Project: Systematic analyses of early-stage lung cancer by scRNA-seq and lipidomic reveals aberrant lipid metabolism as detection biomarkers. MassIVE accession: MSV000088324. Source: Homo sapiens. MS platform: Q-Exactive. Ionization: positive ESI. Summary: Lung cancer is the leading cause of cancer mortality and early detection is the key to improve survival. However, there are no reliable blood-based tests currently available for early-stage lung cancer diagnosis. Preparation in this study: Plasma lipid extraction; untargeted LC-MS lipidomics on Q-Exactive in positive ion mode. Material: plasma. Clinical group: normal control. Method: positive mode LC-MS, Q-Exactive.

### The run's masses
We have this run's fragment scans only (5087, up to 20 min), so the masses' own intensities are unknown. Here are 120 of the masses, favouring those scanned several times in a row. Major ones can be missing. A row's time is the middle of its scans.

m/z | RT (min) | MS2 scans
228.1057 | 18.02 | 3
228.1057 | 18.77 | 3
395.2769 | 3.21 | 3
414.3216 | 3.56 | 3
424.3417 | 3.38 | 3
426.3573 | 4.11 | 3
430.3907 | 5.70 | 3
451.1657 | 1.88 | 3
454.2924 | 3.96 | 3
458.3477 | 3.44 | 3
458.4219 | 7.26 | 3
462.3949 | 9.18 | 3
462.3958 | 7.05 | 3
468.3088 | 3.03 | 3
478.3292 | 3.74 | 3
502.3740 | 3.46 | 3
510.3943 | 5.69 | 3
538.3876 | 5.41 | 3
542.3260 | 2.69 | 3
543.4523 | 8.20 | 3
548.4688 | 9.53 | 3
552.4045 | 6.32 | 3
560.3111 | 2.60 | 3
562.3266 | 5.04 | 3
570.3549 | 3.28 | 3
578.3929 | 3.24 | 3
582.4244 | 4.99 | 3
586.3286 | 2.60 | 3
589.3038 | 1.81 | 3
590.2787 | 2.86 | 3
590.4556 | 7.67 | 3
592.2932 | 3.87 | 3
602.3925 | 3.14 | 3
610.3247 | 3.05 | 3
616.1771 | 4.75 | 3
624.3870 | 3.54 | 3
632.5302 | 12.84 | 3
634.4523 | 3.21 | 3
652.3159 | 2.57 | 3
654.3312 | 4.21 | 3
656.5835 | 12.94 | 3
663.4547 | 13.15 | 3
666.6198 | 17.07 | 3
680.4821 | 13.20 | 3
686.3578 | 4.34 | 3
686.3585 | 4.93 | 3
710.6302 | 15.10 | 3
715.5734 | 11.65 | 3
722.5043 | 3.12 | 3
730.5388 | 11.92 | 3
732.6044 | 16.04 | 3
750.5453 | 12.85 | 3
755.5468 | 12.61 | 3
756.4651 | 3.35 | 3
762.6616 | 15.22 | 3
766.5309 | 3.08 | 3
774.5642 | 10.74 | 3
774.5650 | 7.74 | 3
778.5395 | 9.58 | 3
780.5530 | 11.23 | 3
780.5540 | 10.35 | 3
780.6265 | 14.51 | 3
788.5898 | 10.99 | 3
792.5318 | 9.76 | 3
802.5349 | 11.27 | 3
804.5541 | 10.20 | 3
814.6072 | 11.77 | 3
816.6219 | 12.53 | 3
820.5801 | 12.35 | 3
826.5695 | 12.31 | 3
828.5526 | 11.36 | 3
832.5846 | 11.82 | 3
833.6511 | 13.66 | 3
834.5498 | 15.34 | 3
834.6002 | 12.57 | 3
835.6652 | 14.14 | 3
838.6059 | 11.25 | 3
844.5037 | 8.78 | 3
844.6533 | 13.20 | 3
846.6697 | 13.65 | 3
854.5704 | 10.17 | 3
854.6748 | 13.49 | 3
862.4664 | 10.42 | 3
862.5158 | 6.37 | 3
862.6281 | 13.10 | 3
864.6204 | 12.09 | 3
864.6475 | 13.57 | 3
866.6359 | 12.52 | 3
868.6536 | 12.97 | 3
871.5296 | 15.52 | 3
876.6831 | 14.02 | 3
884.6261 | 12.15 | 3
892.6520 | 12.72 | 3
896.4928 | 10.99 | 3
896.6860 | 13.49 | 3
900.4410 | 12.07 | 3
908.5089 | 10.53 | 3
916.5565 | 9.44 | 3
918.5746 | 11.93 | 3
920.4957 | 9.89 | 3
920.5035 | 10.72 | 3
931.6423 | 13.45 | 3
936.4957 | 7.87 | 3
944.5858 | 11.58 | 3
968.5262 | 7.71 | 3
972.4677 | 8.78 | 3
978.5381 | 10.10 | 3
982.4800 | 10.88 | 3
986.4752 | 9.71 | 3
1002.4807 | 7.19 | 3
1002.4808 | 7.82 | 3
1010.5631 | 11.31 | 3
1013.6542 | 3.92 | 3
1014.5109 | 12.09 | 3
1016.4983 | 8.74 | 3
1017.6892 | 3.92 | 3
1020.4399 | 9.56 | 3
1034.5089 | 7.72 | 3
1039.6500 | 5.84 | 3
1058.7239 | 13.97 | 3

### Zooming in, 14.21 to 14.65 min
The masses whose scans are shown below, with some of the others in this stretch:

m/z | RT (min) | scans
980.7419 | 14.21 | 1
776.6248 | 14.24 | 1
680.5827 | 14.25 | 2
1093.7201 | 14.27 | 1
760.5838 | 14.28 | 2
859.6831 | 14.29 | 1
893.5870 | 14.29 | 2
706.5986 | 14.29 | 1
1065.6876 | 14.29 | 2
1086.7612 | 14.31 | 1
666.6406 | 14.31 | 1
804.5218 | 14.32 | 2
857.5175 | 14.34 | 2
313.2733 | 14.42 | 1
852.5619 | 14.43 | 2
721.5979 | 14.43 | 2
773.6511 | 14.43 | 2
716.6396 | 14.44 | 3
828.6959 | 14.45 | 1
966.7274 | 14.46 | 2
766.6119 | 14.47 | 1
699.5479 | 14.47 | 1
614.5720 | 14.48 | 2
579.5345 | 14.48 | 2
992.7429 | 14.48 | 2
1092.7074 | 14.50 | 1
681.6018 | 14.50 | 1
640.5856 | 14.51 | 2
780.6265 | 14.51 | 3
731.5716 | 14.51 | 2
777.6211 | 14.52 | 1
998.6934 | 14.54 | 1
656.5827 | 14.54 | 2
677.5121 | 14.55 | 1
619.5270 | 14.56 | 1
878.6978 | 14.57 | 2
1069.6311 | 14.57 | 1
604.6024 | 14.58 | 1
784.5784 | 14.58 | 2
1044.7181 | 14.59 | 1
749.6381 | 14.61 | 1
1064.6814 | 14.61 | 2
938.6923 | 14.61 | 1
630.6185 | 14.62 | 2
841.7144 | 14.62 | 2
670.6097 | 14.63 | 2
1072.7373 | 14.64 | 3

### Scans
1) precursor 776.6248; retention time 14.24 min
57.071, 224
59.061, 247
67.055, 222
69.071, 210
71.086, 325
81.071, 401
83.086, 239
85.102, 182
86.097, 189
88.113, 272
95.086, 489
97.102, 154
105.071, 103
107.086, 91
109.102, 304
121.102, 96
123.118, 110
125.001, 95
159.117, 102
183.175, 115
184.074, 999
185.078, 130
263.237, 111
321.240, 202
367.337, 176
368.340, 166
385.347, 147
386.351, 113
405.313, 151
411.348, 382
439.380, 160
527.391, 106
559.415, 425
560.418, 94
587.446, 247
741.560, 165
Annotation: Small ions: 109.102 C8H13+, 95.086 C7H11+, 88.113 C5H14N+, 81.071 C6H9+, 71.086 C5H11+. Formula: undetermined. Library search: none.

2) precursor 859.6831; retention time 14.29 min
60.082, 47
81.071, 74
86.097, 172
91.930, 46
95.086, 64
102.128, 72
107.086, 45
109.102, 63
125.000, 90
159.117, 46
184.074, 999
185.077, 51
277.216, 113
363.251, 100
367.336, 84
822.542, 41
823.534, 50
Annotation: Small ions: 109.102 C8H13+, 102.128 C6H16N+, 95.086 C7H11+, 86.097 C5H12N+, 81.071 C6H9+. Formula: undetermined. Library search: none.

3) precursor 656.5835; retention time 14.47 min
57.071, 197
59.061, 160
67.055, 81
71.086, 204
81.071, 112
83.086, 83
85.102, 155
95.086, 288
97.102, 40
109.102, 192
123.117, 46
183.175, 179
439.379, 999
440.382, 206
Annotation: [M+NH4]+ of TG 36:0, C39H74O6 (rule-based lipid annotation).

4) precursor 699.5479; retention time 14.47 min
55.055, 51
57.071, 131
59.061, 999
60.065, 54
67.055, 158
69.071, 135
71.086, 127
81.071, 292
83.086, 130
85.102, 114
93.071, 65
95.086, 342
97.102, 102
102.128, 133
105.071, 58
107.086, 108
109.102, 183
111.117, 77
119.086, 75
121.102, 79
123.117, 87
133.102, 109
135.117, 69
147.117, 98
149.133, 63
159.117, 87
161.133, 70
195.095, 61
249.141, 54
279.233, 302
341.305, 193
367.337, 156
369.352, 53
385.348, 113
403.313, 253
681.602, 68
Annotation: Small ions: 109.102 C8H13+, 95.086 C7H11+, 81.071 C6H9+, 67.055 C5H7+, 59.061 C2H7N2+. Formula: undetermined. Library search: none.

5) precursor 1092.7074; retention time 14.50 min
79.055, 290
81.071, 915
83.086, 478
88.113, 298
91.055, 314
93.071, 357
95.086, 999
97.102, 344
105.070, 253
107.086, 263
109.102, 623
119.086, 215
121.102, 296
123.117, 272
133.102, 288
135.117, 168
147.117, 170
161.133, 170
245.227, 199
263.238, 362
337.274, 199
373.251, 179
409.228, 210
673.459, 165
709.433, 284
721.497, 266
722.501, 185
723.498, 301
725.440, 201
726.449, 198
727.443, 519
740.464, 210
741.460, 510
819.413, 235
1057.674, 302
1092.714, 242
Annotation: Mass differences fit H2O + NH3 to 1057.674. Small ions: 109.102 C8H13+, 95.086 C7H11+, 93.071 C7H9+, 83.086 C6H11+, 81.071 C6H9+. Formula: undetermined. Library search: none.

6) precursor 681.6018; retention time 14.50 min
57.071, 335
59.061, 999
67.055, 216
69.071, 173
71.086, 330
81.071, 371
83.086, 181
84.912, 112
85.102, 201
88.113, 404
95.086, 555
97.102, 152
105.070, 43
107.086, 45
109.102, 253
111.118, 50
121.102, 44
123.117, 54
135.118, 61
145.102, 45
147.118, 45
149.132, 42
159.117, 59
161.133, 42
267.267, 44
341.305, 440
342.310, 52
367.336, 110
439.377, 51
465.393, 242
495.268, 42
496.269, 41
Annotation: Ion formula probably C42H81O6+.

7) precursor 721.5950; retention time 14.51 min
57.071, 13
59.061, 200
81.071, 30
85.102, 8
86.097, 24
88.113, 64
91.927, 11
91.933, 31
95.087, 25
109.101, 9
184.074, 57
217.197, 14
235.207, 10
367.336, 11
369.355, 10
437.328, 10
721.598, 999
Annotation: Small ions: 95.087 C7H11+, 88.113 C5H14N+, 86.097 C5H12N+, 81.071 C6H9+, 59.061 C2H7N2+. Formula candidates: C39H81N2O9+ 0.14. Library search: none.

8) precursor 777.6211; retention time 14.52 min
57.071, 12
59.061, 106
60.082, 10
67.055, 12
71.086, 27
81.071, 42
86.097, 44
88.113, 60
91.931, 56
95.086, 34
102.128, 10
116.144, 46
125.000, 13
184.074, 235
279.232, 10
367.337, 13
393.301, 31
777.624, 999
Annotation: Small ions: 116.144 C7H18N+, 88.113 C5H14N+, 86.097 C5H12N+, 81.071 C6H9+, 59.061 C2H7N2+. Formula: undetermined. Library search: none.

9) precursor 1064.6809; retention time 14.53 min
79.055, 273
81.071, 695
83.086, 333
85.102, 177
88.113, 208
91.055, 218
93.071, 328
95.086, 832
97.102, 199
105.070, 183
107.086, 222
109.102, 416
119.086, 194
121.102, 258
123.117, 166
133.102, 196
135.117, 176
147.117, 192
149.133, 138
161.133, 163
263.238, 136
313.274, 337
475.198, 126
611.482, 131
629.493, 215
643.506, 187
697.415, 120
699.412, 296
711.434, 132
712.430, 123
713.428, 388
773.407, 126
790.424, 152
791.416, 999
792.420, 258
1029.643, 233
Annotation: Small ions: 109.102 C8H13+, 95.086 C7H11+, 93.071 C7H9+, 83.086 C6H11+, 81.071 C6H9+. Formula: undetermined. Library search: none.

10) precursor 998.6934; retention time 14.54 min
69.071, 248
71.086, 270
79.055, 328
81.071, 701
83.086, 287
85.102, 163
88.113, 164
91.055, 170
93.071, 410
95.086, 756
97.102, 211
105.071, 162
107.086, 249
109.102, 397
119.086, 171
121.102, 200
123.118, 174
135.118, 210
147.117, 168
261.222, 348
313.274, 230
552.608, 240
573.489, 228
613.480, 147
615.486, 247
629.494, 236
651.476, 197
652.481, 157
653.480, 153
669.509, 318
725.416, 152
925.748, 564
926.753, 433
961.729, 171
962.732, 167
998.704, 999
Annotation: Small ions: 109.102 C8H13+, 95.086 C7H11+, 93.071 C7H9+, 81.071 C6H9+, 79.055 C6H7+. Formula: undetermined. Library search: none.

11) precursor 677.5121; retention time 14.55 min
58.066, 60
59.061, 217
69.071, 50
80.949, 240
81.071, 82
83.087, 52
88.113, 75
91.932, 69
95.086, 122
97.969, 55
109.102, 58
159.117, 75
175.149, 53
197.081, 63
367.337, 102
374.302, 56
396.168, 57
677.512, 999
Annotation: Comes out with scan 3, and the two masses fit one molecule, C39H74O6, as [M+NH4]+ there and [M+K]+ here. So this ion is probably C39H74KO6+.

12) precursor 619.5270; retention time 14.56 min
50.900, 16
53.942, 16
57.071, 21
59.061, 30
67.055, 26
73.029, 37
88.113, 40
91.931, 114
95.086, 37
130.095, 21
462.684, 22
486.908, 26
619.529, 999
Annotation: Composition C37H72NaO5+; not identified further. This ion alone may not settle the call.

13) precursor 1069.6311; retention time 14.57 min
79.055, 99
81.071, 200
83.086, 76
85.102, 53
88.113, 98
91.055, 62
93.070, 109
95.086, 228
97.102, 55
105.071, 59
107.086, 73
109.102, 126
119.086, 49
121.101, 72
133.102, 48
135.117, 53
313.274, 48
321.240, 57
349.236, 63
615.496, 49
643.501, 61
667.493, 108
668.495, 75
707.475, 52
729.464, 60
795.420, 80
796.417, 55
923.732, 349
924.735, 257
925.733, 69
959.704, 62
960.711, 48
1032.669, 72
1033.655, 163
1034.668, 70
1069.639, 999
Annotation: Mass differences fit HCl to 1033.655. Small ions: 109.102 C8H13+, 95.086 C7H11+, 93.070 C7H9+, 81.071 C6H9+, 79.055 C6H7+. Formula: undetermined. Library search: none.

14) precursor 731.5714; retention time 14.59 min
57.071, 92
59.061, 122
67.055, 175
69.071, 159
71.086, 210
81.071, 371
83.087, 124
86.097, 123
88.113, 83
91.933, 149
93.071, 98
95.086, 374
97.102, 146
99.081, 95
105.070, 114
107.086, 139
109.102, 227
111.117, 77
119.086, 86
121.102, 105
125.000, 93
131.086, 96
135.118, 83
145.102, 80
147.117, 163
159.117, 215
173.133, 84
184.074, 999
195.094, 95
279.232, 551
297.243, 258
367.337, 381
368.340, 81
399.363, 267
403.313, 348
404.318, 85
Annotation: Small ions: 109.102 C8H13+, 95.086 C7H11+, 81.071 C6H9+, 71.086 C5H11+, 67.055 C5H7+. Formula candidates: C40H80N2O7P+ 0.25. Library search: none.

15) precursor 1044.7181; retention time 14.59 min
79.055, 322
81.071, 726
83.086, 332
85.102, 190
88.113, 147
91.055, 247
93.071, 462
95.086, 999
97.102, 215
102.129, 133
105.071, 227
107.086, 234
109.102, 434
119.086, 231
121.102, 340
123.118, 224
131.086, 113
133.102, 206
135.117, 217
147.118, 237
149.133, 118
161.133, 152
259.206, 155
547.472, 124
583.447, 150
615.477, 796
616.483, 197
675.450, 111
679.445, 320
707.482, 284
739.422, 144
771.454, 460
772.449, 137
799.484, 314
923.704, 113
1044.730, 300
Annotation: Small ions: 121.102 C9H13+, 109.102 C8H13+, 95.086 C7H11+, 93.071 C7H9+, 81.071 C6H9+. Formula: undetermined. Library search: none.

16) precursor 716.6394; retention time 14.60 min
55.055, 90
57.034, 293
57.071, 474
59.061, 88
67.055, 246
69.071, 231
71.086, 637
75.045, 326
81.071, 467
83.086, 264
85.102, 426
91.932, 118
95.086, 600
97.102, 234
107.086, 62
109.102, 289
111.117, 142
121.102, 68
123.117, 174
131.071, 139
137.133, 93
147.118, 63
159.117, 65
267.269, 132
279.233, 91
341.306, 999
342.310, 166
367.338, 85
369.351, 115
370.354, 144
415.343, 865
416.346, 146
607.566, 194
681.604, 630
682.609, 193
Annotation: Mass differences fit H2O + NH3 to 681.604. Likely formula C42H82O7 ([M+NH4]+, ion C42H86NO7+). Likely class: Glycerolipids.
Chance of each structure for C42H82O7 [M+NH4]+: CCCCCCCCCCCCCCCCCC(=O)OCC(O)COCC(O)COC(=O)CCCCCCCCCCCCCCCCC: 0.09 | CCCCCCCCCCCCCCCCCC(=O)OCC(COCC(O)CO)OC(=O)CCCCCCCCCCCCCCCCC: 0.07 | CCCCCCCCCCCCCCCCCC(=O)OCC(O)COCC(CO)OC(=O)CCCCCCCCCCCCCCCCC: 0.05 | CCCCCCCCCCCCCCCCCC(=O)OC(CO)COCC(CO)OC(=O)CCCCCCCCCCCCCCCCC: 0.03 | none of these: 0.76

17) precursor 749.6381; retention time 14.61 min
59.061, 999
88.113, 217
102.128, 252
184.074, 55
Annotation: Small ions: 102.128 C6H16N+, 88.113 C5H14N+, 59.061 C2H7N2+. Formula: undetermined. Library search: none.

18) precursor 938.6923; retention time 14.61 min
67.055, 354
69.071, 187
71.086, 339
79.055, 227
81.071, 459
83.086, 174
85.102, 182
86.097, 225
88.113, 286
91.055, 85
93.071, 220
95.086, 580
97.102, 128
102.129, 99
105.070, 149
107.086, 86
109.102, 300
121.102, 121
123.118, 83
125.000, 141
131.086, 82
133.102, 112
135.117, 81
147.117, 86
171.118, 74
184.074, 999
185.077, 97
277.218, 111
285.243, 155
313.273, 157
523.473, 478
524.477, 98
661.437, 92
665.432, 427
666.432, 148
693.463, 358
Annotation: Small ions: 109.102 C8H13+, 95.086 C7H11+, 81.071 C6H9+, 71.086 C5H11+, 67.055 C5H7+. Formula: undetermined. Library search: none.

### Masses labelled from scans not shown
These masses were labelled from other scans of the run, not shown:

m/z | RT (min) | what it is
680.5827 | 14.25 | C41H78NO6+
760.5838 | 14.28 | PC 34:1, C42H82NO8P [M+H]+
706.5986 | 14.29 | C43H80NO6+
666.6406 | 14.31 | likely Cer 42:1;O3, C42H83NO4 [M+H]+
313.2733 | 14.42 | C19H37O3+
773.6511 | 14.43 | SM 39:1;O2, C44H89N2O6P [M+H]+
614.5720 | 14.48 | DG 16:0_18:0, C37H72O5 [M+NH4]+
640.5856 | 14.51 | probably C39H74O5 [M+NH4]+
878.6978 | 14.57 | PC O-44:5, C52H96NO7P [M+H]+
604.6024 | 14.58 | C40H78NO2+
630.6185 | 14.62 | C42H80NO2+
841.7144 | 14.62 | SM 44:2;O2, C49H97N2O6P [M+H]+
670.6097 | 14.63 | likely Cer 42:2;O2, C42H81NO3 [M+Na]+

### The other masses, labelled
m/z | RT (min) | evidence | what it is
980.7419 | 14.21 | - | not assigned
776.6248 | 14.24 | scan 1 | not assigned
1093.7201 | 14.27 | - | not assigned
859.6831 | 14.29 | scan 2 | not assigned
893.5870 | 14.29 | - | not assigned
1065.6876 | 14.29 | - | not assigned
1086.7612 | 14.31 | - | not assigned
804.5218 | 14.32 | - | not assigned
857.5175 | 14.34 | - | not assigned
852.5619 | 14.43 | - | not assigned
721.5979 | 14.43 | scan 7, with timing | probably [M+Na]+ of the molecule that gives 716.6396 (C42H82O7)
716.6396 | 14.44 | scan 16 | probably C42H82O7 [M+NH4]+
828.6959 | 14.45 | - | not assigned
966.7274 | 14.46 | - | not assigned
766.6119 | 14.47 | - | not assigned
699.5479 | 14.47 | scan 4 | not assigned
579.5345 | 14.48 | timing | probably [M+H-H2O]+ of the molecule that gives 614.5720 (DG 16:0_18:0)
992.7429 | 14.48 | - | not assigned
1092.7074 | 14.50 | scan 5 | not assigned
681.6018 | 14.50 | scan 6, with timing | probably [M+H-H2O]+ of the molecule that gives 716.6396 (C42H82O7)
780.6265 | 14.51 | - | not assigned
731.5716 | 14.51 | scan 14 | not assigned
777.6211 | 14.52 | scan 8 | not assigned
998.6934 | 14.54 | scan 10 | not assigned
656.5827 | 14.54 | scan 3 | TG 36:0, C39H74O6 [M+NH4]+
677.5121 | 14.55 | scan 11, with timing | probably [M+K]+ of the molecule that gives 656.5827 (TG 36:0)
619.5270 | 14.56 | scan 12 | probably C37H72NaO5+
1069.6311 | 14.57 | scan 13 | not assigned
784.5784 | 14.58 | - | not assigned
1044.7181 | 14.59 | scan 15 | not assigned
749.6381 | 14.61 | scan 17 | not assigned
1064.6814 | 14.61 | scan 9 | not assigned
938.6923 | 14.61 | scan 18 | not assigned
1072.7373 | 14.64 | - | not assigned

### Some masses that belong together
- At 14.44 min, 3 masses probably come from one molecule, C42H82O7: 716.6396 [M+NH4]+, 721.5979 [M+Na]+ and 681.6018 [M+H-H2O]+.
- At 14.48 min, 2 masses probably come from one molecule, DG 16:0_18:0 (C37H72O5): 614.5720 [M+NH4]+ and 579.5345 [M+H-H2O]+.
- At 14.54 min, 2 masses probably come from one molecule, TG 36:0 (C39H74O6): 656.5827 [M+NH4]+ and 677.5121 [M+K]+.